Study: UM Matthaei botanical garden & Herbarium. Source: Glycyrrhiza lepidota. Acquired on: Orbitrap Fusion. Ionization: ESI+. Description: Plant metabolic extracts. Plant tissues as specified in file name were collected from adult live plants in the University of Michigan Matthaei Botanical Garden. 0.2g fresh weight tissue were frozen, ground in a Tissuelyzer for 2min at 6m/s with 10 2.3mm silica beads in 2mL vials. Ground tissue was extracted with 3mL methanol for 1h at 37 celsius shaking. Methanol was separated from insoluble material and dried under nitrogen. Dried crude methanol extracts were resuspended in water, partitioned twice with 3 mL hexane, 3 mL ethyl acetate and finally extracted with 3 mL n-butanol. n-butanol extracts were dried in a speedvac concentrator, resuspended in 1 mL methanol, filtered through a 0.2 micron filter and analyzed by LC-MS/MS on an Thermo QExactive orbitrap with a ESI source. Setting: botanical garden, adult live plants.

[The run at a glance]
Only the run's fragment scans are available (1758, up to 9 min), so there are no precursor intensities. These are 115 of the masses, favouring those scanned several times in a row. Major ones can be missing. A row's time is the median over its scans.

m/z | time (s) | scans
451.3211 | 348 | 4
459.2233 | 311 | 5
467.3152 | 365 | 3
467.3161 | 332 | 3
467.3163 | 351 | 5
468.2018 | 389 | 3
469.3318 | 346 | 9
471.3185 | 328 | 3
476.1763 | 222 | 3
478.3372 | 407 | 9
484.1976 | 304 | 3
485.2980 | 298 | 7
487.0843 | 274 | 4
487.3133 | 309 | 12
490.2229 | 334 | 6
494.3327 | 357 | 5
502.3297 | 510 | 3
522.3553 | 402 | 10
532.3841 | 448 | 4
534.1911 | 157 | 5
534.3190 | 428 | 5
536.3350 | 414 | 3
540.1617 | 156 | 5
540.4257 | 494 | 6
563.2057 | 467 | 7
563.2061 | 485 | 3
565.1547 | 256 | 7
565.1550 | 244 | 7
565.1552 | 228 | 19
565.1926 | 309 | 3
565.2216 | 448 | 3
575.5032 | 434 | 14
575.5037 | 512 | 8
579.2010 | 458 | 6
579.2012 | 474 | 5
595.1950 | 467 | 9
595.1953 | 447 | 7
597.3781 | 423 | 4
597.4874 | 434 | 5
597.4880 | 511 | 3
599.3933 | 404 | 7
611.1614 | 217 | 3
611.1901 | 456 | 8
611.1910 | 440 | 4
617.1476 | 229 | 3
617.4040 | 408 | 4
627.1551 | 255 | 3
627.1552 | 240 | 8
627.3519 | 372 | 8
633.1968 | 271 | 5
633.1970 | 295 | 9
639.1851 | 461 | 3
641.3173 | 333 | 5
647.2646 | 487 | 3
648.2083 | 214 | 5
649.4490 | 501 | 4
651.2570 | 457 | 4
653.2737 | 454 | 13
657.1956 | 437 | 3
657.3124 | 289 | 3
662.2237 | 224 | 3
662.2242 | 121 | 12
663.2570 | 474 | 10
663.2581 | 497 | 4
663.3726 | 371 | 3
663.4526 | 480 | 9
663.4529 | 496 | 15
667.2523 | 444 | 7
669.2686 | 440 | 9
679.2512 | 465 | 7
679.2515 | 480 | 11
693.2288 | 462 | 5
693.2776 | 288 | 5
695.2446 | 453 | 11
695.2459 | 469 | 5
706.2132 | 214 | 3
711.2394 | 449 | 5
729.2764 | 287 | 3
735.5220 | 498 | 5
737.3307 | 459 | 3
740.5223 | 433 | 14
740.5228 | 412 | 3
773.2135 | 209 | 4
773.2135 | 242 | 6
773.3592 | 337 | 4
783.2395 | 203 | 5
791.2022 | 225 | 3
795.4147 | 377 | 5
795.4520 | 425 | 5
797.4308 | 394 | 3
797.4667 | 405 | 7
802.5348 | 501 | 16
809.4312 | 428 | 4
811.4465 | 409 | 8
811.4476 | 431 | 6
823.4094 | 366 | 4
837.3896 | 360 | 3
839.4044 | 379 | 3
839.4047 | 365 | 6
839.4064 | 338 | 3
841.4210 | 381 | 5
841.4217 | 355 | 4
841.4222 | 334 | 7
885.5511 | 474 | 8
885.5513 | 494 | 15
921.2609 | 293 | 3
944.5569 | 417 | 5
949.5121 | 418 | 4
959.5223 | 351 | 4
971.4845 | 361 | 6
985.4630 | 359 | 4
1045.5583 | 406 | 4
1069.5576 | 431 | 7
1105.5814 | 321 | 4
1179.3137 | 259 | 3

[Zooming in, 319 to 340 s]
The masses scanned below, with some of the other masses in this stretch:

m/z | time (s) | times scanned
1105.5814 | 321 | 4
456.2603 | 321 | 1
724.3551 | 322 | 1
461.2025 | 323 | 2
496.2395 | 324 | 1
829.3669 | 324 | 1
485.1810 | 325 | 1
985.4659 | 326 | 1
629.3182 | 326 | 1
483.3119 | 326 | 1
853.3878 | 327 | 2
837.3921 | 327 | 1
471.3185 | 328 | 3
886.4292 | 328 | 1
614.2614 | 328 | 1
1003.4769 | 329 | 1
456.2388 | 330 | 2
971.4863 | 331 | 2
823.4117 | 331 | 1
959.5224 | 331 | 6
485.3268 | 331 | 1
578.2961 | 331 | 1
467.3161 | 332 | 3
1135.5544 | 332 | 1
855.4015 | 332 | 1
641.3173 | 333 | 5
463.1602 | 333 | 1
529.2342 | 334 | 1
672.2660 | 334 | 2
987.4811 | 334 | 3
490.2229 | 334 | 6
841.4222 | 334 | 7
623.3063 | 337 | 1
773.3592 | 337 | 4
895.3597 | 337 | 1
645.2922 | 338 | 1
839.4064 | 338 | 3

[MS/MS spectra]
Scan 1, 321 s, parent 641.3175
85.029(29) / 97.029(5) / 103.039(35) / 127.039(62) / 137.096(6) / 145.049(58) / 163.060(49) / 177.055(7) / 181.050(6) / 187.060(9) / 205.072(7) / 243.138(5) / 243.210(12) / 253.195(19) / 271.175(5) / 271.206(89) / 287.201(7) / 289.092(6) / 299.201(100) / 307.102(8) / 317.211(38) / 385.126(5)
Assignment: Ion C32H49O13+, likely [M+H]+ of C32H48O13; structure open. (p = 0.85).
Fragment ions:
- m/z 85.029 C4H5O2+
- m/z 97.029 C5H5O2+
- m/z 103.039 C4H7O3+
- m/z 127.039 C6H7O3+
- m/z 137.096 C9H13O+
- m/z 145.049 C6H9O4+
- m/z 163.060 C6H11O5+
- m/z 177.055 C10H9O3+
- m/z 181.050 C9H9O4+
- m/z 187.060 C8H11O5+
- m/z 205.072 C8H13O6+
- m/z 243.138 C16H19O2+
- m/z 243.210 C18H27+
- m/z 253.195 C19H25+
- m/z 271.206 C19H27O+
- m/z 287.201 C19H27O2+
- m/z 289.092 C12H17O8+
- m/z 299.201 C20H27O2+
- m/z 307.102 C12H19O9+
- m/z 317.211 C20H29O3+

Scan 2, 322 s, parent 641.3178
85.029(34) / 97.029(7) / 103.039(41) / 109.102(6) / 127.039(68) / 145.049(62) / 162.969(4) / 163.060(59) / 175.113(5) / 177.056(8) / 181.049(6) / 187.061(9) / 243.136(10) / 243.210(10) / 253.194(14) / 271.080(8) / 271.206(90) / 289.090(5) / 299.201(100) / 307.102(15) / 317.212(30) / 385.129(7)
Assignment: Ion C32H49O13+, likely [M+H]+ of C32H48O13; structure open. (p = 0.85).
Fragment ions:
- m/z 85.029 C4H5O2+
- m/z 97.029 C5H5O2+
- m/z 103.039 C4H7O3+
- m/z 109.102 C8H13+
- m/z 127.039 C6H7O3+
- m/z 145.049 C6H9O4+
- m/z 163.060 C6H11O5+
- m/z 175.113 C12H15O+
- m/z 177.056 C10H9O3+
- m/z 181.049 C9H9O4+
- m/z 187.061 C8H11O5+
- m/z 243.210 C18H27+
- m/z 253.194 C19H25+
- m/z 271.080 C12H15O7+
- m/z 271.206 C19H27O+
- m/z 299.201 C20H27O2+
- m/z 307.102 C12H19O9+
- m/z 317.212 C20H29O3+

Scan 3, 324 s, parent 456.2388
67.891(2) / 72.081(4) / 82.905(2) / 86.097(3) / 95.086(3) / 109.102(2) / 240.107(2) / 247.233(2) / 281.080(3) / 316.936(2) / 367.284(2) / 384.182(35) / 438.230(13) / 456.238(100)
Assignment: Level 4: C26H33NO6 | [M+H]+.
Fragment ions:
- m/z 72.081 C4H10N+
- m/z 86.097 C5H12N+
- m/z 95.086 C7H11+
- m/z 109.102 C8H13+
- m/z 281.080 C17H13O4+
- m/z 384.182 C22H26NO5+ loss of C4H8O
- m/z 438.230 C26H32NO5+ loss of H2O
- m/z 456.238 C26H34NO6+ precursor

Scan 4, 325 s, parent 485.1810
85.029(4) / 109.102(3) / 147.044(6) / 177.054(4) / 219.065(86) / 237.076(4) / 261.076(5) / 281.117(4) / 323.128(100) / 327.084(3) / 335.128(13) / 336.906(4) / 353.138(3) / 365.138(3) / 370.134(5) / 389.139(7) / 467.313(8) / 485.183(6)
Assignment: Tentative composition C26H29O9+. (p = 0.60).
Fragment ions:
- m/z 85.029 C4H5O2+
- m/z 147.044 C9H7O2+
- m/z 177.054 C10H9O3+
- m/z 219.065 C12H11O4+
- m/z 261.076 C14H13O5+
- m/z 281.117 C18H17O3+
- m/z 323.128 C20H19O4+
- m/z 335.128 C21H19O4+
- m/z 389.139 C24H21O5+
- m/z 485.183 C26H29O9+ precursor

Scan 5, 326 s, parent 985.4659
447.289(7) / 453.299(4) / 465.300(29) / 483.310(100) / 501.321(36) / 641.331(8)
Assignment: Tentative composition C48H73O21+. (p = 0.82).
Fragment ions:
- m/z 447.289 C30H39O3+
- m/z 465.300 C30H41O4+
- m/z 483.310 C30H43O5+
- m/z 501.321 C30H45O6+
- m/z 641.331 C36H49O10+

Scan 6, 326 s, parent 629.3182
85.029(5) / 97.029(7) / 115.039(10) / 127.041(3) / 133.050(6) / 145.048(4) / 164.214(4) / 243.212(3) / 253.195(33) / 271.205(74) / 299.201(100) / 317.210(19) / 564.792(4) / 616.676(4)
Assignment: Ion C31H49O13+, likely [M+H]+ of C31H48O13; structure open. (p = 0.85).
Fragment ions:
- m/z 85.029 C4H5O2+
- m/z 97.029 C5H5O2+
- m/z 115.039 C5H7O3+
- m/z 133.050 C5H9O4+
- m/z 253.195 C19H25+
- m/z 271.205 C19H27O+
- m/z 299.201 C20H27O2+
- m/z 317.210 C20H29O3+

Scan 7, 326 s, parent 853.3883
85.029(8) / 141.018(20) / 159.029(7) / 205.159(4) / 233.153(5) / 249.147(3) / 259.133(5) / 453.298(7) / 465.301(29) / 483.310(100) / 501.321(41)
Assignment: Ion C40H62NaO18+, likely [M+Na]+ of C40H62O18; structure open. This ion alone may not settle the call. (p = 0.74).
Fragment ions:
- m/z 85.029 C4H5O2+
- m/z 141.018 C6H5O4+
- m/z 159.029 C6H7O5+
- m/z 205.159 C14H21O+
- m/z 233.153 C15H21O2+
- m/z 259.133 C16H19O3+
- m/z 465.301 C30H41O4+

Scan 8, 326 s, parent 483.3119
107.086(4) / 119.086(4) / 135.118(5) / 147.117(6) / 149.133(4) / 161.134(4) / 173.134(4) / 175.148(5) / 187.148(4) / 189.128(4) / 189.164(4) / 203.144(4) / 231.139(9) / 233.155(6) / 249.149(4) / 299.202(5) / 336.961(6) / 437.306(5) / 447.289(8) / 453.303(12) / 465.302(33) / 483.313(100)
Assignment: Tentative composition C30H43O5+. A better scan would help confirm this. (p = 0.85).
Fragment ions:
- m/z 107.086 C8H11+
- m/z 119.086 C9H11+
- m/z 135.118 C10H15+
- m/z 147.117 C11H15+
- m/z 149.133 C11H17+
- m/z 161.134 C12H17+
- m/z 173.134 C13H17+
- m/z 175.148 C13H19+
- m/z 187.148 C14H19+
- m/z 189.128 C13H17O+
- m/z 189.164 C14H21+
- m/z 203.144 C14H19O+
- m/z 231.139 C15H19O2+
- m/z 233.155 C15H21O2+
- m/z 249.149 C15H21O3+
- m/z 299.202 C20H27O2+
- m/z 437.306 C29H41O3+ loss of CH2O2
- m/z 447.289 C30H39O3+ loss of 2 H2O
- m/z 465.302 C30H41O4+ loss of H2O
- m/z 483.313 C30H43O5+ precursor

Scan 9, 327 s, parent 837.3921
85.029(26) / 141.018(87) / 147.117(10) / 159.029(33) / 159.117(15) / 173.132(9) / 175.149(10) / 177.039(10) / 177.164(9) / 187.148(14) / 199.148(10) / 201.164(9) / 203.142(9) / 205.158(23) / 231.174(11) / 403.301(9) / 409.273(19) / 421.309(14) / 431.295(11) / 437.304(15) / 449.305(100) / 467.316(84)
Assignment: Ion C42H61O17+, likely [M+H]+ of C42H60O17; structure open. (p = 0.95).
Fragment ions:
- m/z 85.029 C4H5O2+
- m/z 141.018 C6H5O4+
- m/z 147.117 C11H15+
- m/z 159.029 C6H7O5+
- m/z 159.117 C12H15+
- m/z 173.132 C13H17+
- m/z 175.149 C13H19+
- m/z 177.039 C6H9O6+
- m/z 177.164 C13H21+
- m/z 187.148 C14H19+
- m/z 199.148 C15H19+
- m/z 201.164 C15H21+
- m/z 203.142 C14H19O+
- m/z 205.158 C14H21O+
- m/z 231.174 C16H23O+
- m/z 403.301 C29H39O+
- m/z 409.273 C27H37O3+
- m/z 421.309 C29H41O2+
- m/z 431.295 C30H39O2+
- m/z 437.304 C29H41O3+
- m/z 449.305 C30H41O3+
- m/z 467.316 C30H43O4+

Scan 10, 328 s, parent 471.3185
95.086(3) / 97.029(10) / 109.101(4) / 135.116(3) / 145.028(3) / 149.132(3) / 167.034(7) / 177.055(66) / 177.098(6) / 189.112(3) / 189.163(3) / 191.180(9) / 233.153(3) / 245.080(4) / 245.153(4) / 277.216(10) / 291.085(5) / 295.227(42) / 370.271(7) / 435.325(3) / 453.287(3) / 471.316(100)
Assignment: Small ions: 149.132 C11H17+, 135.116 C10H15+, 109.101 C8H13+, 97.029 C5H5O2+, 95.086 C7H11+. No confident formula. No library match.

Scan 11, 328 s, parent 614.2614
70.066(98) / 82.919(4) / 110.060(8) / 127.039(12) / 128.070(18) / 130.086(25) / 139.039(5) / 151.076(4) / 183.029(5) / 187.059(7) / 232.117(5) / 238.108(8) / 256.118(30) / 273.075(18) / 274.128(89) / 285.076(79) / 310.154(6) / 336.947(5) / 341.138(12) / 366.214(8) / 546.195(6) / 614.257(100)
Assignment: Small ions: 70.066 C4H8N+. Formula candidates: C32H40NO11+ 0.14. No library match.

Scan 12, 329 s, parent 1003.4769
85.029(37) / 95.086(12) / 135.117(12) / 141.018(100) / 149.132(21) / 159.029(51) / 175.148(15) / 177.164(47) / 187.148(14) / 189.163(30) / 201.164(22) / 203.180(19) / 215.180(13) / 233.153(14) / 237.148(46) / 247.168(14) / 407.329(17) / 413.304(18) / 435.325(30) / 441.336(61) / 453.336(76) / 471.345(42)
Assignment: Ion C48H75O22+, likely [M+H]+ of C48H74O22; structure open. (p = 0.70).
Fragment ions:
- m/z 85.029 C4H5O2+
- m/z 95.086 C7H11+
- m/z 135.117 C10H15+
- m/z 141.018 C6H5O4+
- m/z 149.132 C11H17+
- m/z 159.029 C6H7O5+
- m/z 175.148 C13H19+
- m/z 177.164 C13H21+
- m/z 187.148 C14H19+
- m/z 189.163 C14H21+
- m/z 201.164 C15H21+
- m/z 203.180 C15H23+
- m/z 215.180 C16H23+
- m/z 233.153 C15H21O2+
- m/z 237.148 C14H21O3+
- m/z 247.168 C16H23O2+
- m/z 407.329 C29H43O+
- m/z 413.304 C27H41O3+
- m/z 435.325 C30H43O2+
- m/z 441.336 C29H45O3+
- m/z 453.336 C30H45O3+
- m/z 471.345 C30H47O4+

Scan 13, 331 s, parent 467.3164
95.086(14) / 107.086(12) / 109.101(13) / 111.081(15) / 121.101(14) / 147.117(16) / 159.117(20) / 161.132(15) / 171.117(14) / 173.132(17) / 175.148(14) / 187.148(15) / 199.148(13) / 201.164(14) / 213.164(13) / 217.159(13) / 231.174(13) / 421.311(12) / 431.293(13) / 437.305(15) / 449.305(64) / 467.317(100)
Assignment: Composition C30H43O4+; not identified further. Possibly formed in the source. (p = 1.00).
Fragment ions:
- m/z 95.086 C7H11+
- m/z 107.086 C8H11+
- m/z 109.101 C8H13+
- m/z 111.081 C7H11O+
- m/z 121.101 C9H13+
- m/z 147.117 C11H15+
- m/z 159.117 C12H15+
- m/z 161.132 C12H17+
- m/z 171.117 C13H15+
- m/z 173.132 C13H17+
- m/z 175.148 C13H19+
- m/z 187.148 C14H19+
- m/z 199.148 C15H19+
- m/z 201.164 C15H21+
- m/z 213.164 C16H21+
- m/z 217.159 C15H21O+
- m/z 231.174 C16H23O+
- m/z 421.311 C29H41O2+ loss of CH2O2
- m/z 431.293 C30H39O2+ loss of 2 H2O
- m/z 437.305 C29H41O3+ loss of CH2O
- m/z 449.305 C30H41O3+ loss of H2O
- m/z 467.317 C30H43O4+ precursor

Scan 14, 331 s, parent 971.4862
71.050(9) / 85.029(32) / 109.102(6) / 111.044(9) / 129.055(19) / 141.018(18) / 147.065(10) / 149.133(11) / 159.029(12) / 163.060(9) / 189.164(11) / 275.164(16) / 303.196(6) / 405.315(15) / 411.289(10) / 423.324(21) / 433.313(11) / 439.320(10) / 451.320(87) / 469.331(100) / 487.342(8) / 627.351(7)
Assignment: [M+H]+ of C48H74O20; a weak lead is CC1OC(OC2C(OC3C(OC4CCC5(C)C(CCC6(C)C5CC=C5C7CC(C)(C(=O)O)CC(=O)C7(C)CCC56C)C4(C)CO)OC(C(=O)O)C(O)C3O)OC(CO)C(O)C2O)C(O)C(O)C1O or something close to it. (p = 0.51).
Fragment ions:
- m/z 71.050 C4H7O+
- m/z 85.029 C4H5O2+
- m/z 109.102 C8H13+
- m/z 111.044 C6H7O2+
- m/z 129.055 C6H9O3+
- m/z 141.018 C6H5O4+
- m/z 147.065 C6H11O4+
- m/z 149.133 C11H17+
- m/z 159.029 C6H7O5+
- m/z 163.060 C6H11O5+
- m/z 189.164 C14H21+
- m/z 275.164 C17H23O3+
- m/z 303.196 C19H27O3+
- m/z 405.315 C29H41O+
- m/z 411.289 C27H39O3+
- m/z 423.324 C29H43O2+
- m/z 433.313 C30H41O2+
- m/z 439.320 C29H43O3+
- m/z 451.320 C30H43O3+
- m/z 469.331 C30H45O4+
- m/z 487.342 C30H47O5+
- m/z 627.351 C36H51O9+

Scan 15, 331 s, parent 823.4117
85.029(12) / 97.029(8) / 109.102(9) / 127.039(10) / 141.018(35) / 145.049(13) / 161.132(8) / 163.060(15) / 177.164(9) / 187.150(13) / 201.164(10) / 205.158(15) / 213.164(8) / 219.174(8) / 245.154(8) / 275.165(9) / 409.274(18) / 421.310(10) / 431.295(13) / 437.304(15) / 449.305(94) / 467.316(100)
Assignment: Ion C42H63O16+, likely [M+H]+ of C42H62O16; structure open. (p = 0.81).
Fragment ions:
- m/z 85.029 C4H5O2+
- m/z 97.029 C5H5O2+
- m/z 109.102 C8H13+
- m/z 127.039 C6H7O3+
- m/z 141.018 C6H5O4+
- m/z 145.049 C6H9O4+
- m/z 161.132 C12H17+
- m/z 163.060 C6H11O5+
- m/z 177.164 C13H21+
- m/z 201.164 C15H21+
- m/z 205.158 C14H21O+
- m/z 213.164 C16H21+
- m/z 219.174 C15H23O+
- m/z 245.154 C16H21O2+
- m/z 275.165 C17H23O3+
- m/z 409.274 C27H37O3+
- m/z 421.310 C29H41O2+
- m/z 431.295 C30H39O2+
- m/z 437.304 C29H41O3+
- m/z 449.305 C30H41O3+
- m/z 467.316 C30H43O4+
Candidates for C42H62O16 [M+H]+, with the chance of each:
- 13% CC1(C(=O)O)CC(=O)C2(C)CCC3(C)C(=C2C1)C=CC1C2(C)CCC(OC4OC(C(=O)O)C(O)C(O)C4OC4OC(CO)C(O)C(O)C4O)C(C)(CO)C2CCC13C (in silico)
- 87% something else

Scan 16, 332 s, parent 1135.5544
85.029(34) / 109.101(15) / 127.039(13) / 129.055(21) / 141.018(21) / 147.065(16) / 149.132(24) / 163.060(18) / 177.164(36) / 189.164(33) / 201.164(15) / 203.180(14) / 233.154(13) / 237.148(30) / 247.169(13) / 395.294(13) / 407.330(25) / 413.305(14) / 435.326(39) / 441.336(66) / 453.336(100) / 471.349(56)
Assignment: [M+H]+ of C54H86O25; a weak lead is CC1OC(OC2C(O)C(CO)OC(OC3C(O)C(OC4C(O)CC5(C)C(CCC6(C)C5CC=C5C7CC(C)(C)CCC7(C(=O)OC7OC(CO)C(O)C(O)C7O)CCC56C)C4(C)CO)OC(C(=O)O)C3O)C2O)C(O)C(O)C1O or something close to it. (p = 0.52).
Fragment ions:
- m/z 85.029 C4H5O2+
- m/z 109.101 C8H13+
- m/z 127.039 C6H7O3+
- m/z 129.055 C6H9O3+
- m/z 141.018 C6H5O4+
- m/z 147.065 C6H11O4+
- m/z 149.132 C11H17+
- m/z 163.060 C6H11O5+
- m/z 177.164 C13H21+
- m/z 189.164 C14H21+
- m/z 201.164 C15H21+
- m/z 203.180 C15H23+
- m/z 233.154 C15H21O2+
- m/z 237.148 C14H21O3+
- m/z 247.169 C16H23O2+
- m/z 395.294 C27H39O2+
- m/z 407.330 C29H43O+
- m/z 413.305 C27H41O3+
- m/z 435.326 C30H43O2+
- m/z 441.336 C29H45O3+
- m/z 453.336 C30H45O3+
- m/z 471.349 C30H47O4+

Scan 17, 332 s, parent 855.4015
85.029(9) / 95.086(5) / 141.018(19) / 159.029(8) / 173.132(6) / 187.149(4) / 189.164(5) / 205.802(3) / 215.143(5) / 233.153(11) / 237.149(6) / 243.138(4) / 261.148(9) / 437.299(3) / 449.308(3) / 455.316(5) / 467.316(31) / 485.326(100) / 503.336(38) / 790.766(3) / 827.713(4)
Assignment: Ion C42H63O18+, likely [M+H]+ of C42H62O18; structure open. (p = 0.93). Class: Prenol lipids.
Fragment ions:
- m/z 85.029 C4H5O2+
- m/z 95.086 C7H11+
- m/z 141.018 C6H5O4+
- m/z 159.029 C6H7O5+
- m/z 173.132 C13H17+
- m/z 187.149 C14H19+
- m/z 189.164 C14H21+
- m/z 215.143 C15H19O+
- m/z 233.153 C15H21O2+
- m/z 237.149 C14H21O3+
- m/z 243.138 C16H19O2+
- m/z 261.148 C16H21O3+
- m/z 455.316 C29H43O4+
- m/z 467.316 C30H43O4+
- m/z 485.326 C30H45O5+
- m/z 503.336 C30H47O6+

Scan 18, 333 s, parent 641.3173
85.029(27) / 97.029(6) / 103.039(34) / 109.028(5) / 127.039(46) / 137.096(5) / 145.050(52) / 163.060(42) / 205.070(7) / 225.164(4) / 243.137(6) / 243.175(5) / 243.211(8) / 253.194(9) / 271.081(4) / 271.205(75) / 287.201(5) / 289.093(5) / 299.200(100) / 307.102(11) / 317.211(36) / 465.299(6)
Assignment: Ion C32H49O13+, likely [M+H]+ of C32H48O13; structure open. (p = 0.85).
Fragment ions:
- m/z 85.029 C4H5O2+
- m/z 97.029 C5H5O2+
- m/z 103.039 C4H7O3+
- m/z 109.028 C6H5O2+
- m/z 127.039 C6H7O3+
- m/z 137.096 C9H13O+
- m/z 145.050 C6H9O4+
- m/z 163.060 C6H11O5+
- m/z 205.070 C8H13O6+
- m/z 243.137 C16H19O2+
- m/z 243.175 C17H23O+
- m/z 243.211 C18H27+
- m/z 253.194 C19H25+
- m/z 271.205 C19H27O+
- m/z 287.201 C19H27O2+
- m/z 289.093 C12H17O8+
- m/z 299.200 C20H27O2+
- m/z 307.102 C12H19O9+
- m/z 317.211 C20H29O3+
- m/z 465.299 C30H41O4+

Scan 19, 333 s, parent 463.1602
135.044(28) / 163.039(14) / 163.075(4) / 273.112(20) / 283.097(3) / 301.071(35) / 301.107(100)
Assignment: Tentative composition C23H27O10+. (p = 0.55).
Fragment ions:
- m/z 135.044 C8H7O2+
- m/z 163.039 C9H7O3+
- m/z 163.075 C10H11O2+
- m/z 273.112 C16H17O4+
- m/z 301.071 C16H13O6+
- m/z 301.107 C17H17O5+

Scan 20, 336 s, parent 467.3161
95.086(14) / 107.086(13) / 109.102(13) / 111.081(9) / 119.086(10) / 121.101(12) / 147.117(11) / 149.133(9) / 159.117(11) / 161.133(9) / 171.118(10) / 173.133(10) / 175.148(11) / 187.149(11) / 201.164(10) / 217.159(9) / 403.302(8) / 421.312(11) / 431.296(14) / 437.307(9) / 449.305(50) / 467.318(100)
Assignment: Composition C30H43O4+; not identified further. (p = 1.00).
Fragment ions:
- m/z 95.086 C7H11+
- m/z 107.086 C8H11+
- m/z 109.102 C8H13+
- m/z 111.081 C7H11O+
- m/z 119.086 C9H11+
- m/z 121.101 C9H13+
- m/z 147.117 C11H15+
- m/z 149.133 C11H17+
- m/z 159.117 C12H15+
- m/z 161.133 C12H17+
- m/z 171.118 C13H15+
- m/z 173.133 C13H17+
- m/z 175.148 C13H19+
- m/z 187.149 C14H19+
- m/z 201.164 C15H21+
- m/z 217.159 C15H21O+
- m/z 421.312 C29H41O2+ loss of CH2O2
- m/z 431.296 C30H39O2+ loss of 2 H2O
- m/z 437.307 C29H41O3+ loss of CH2O
- m/z 449.305 C30H41O3+ loss of H2O
- m/z 467.318 C30H43O4+ precursor

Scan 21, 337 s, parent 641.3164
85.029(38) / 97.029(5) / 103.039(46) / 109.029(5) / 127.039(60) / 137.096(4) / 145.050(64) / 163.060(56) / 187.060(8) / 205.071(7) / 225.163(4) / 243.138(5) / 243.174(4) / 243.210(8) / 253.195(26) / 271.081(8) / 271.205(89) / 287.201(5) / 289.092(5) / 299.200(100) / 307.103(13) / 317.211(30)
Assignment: Composition C32H49O13+; not identified further. (p = 1.00).
Fragment ions:
- m/z 85.029 C4H5O2+
- m/z 97.029 C5H5O2+
- m/z 103.039 C4H7O3+
- m/z 109.029 C6H5O2+
- m/z 127.039 C6H7O3+
- m/z 137.096 C9H13O+
- m/z 145.050 C6H9O4+
- m/z 163.060 C6H11O5+
- m/z 187.060 C8H11O5+
- m/z 205.071 C8H13O6+
- m/z 243.138 C16H19O2+
- m/z 243.210 C18H27+
- m/z 253.195 C19H25+
- m/z 271.081 C12H15O7+
- m/z 271.205 C19H27O+
- m/z 287.201 C19H27O2+
- m/z 289.092 C12H17O8+
- m/z 299.200 C20H27O2+
- m/z 307.103 C12H19O9+
- m/z 317.211 C20H29O3+

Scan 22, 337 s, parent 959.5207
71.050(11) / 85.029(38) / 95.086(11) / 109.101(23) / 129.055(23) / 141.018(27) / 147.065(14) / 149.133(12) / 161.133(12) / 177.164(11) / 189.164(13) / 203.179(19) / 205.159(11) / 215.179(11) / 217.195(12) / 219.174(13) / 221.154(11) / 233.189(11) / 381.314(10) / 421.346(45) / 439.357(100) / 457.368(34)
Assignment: Ion C48H79O19+, likely [M+H]+ of C48H78O19; structure open. (p = 0.99).
Fragment ions:
- m/z 71.050 C4H7O+
- m/z 85.029 C4H5O2+
- m/z 95.086 C7H11+
- m/z 109.101 C8H13+
- m/z 129.055 C6H9O3+
- m/z 141.018 C6H5O4+
- m/z 147.065 C6H11O4+
- m/z 149.133 C11H17+
- m/z 161.133 C12H17+
- m/z 177.164 C13H21+
- m/z 189.164 C14H21+
- m/z 203.179 C15H23+
- m/z 205.159 C14H21O+
- m/z 215.179 C16H23+
- m/z 217.195 C16H25+
- m/z 219.174 C15H23O+
- m/z 221.154 C14H21O2+
- m/z 233.189 C16H25O+
- m/z 381.314 C27H41O+
- m/z 421.346 C30H45O+
- m/z 439.357 C30H47O2+
- m/z 457.368 C30H49O3+
Candidates for C48H78O19 [M+H]+, with the chance of each:
- 20% CC1OC(OC2C(OC3C(OC4CCC5(C)C(CCC6(C)C5CC=C5C7CC(C)(CO)CC(O)C7(C)CCC56C)C4(C)CO)OC(C(=O)O)C(O)C3O)OC(CO)C(O)C2O)C(O)C(O)C1O
- 10% soyasaponin A3, CC1OC(OC2C(OC3C(OC4CCC5(C)C(CCC6(C)C5CC=C5C7CC(C)(C)C(O)C(O)C7(C)CCC56C)C4(C)CO)OC(C(=O)O)C(O)C3O)OC(CO)C(O)C2O)C(O)C(O)C1O
- 70% something else

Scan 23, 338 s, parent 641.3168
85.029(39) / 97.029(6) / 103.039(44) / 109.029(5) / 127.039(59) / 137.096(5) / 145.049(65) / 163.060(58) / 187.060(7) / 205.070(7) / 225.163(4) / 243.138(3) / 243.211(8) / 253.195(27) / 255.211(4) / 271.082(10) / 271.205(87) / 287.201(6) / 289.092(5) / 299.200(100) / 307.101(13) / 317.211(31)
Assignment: Composition C32H49O13+; not identified further. (p = 1.00).
Fragment ions:
- m/z 85.029 C4H5O2+
- m/z 97.029 C5H5O2+
- m/z 103.039 C4H7O3+
- m/z 109.029 C6H5O2+
- m/z 127.039 C6H7O3+
- m/z 137.096 C9H13O+
- m/z 145.049 C6H9O4+
- m/z 163.060 C6H11O5+
- m/z 187.060 C8H11O5+
- m/z 205.070 C8H13O6+
- m/z 225.163 C17H21+
- m/z 243.211 C18H27+
- m/z 253.195 C19H25+
- m/z 271.082 C12H15O7+
- m/z 271.205 C19H27O+
- m/z 287.201 C19H27O2+
- m/z 289.092 C12H17O8+
- m/z 299.200 C20H27O2+
- m/z 307.101 C12H19O9+
- m/z 317.211 C20H29O3+

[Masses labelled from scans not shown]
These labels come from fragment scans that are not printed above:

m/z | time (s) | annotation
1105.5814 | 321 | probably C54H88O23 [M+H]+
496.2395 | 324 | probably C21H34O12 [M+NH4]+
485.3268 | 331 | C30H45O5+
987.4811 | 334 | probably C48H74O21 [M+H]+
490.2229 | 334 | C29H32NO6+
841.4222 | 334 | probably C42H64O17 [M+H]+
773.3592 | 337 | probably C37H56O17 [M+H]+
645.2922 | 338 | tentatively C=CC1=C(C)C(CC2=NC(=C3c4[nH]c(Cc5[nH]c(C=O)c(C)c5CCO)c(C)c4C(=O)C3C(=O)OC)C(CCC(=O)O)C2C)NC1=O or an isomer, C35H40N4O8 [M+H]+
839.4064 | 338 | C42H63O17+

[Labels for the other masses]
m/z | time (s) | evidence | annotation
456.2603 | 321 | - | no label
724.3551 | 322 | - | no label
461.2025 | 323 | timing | probably [M+H-H2O]+ of the molecule that gives 496.2395 (C21H34O12)
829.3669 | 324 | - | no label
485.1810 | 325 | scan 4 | tentatively C26H29O9+
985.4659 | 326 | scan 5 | tentatively C48H73O21+
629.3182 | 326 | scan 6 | probably C31H48O13 [M+H]+
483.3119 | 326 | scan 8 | tentatively C30H43O5+
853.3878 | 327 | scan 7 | probably C40H62O18 [M+Na]+
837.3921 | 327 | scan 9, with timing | probably [M+H-H2O]+ of the molecule that gives 855.4015 (C42H62O18)
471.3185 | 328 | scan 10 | no label
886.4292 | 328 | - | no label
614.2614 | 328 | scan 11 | no label
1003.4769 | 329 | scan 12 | probably C48H74O22 [M+H]+
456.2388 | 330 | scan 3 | probably C26H33NO6 [M+H]+
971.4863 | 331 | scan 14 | tentatively CC1OC(OC2C(OC3C(OC4CCC5(C)C(CCC6(C)C5CC=C5C7CC(C)(C(=O)O)CC(=O)C7(C)CCC56C)C4(C)CO)OC(C(=O)O)C(O)C3O)OC(CO)C(O)C2O)C(O)C(O)C1O or an isomer, C48H74O20 [M+H]+
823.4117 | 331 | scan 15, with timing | probably [M+H-H2O]+ of the molecule that gives 841.4222 (C42H64O17)
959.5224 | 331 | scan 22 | probably C48H78O19 [M+H]+
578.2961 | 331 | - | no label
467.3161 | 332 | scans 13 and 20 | C30H43O4+
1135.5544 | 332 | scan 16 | tentatively CC1OC(OC2C(O)C(CO)OC(OC3C(O)C(OC4C(O)CC5(C)C(CCC6(C)C5CC=C5C7CC(C)(C)CCC7(C(=O)OC7OC(CO)C(O)C(O)C7O)CCC56C)C4(C)CO)OC(C(=O)O)C3O)C2O)C(O)C(O)C1O or an isomer, C54H86O25 [M+H]+
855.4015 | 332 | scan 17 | probably C42H62O18 [M+H]+
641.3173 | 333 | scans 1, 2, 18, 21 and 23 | probably C32H48O13 [M+H]+
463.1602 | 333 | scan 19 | tentatively C23H27O10+
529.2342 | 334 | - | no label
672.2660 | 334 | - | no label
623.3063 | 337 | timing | probably [M+H-H2O]+ of the molecule that gives 641.3173 (C32H48O13)
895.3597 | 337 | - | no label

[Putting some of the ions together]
- At 324 s, 2 masses probably come from one molecule, C21H34O12: 496.2395 [M+NH4]+ and 461.2025 [M+H-H2O]+.
- At 332 s, 2 masses probably come from one molecule, C42H62O18: 855.4015 [M+H]+ and 837.3921 [M+H-H2O]+.
- At 333 s, 2 masses probably come from one molecule, C32H48O13: 641.3173 [M+H]+ and 623.3063 [M+H-H2O]+.
- At 334 s, 2 masses probably come from one molecule, C42H64O17: 841.4222 [M+H]+ and 823.4117 [M+H-H2O]+.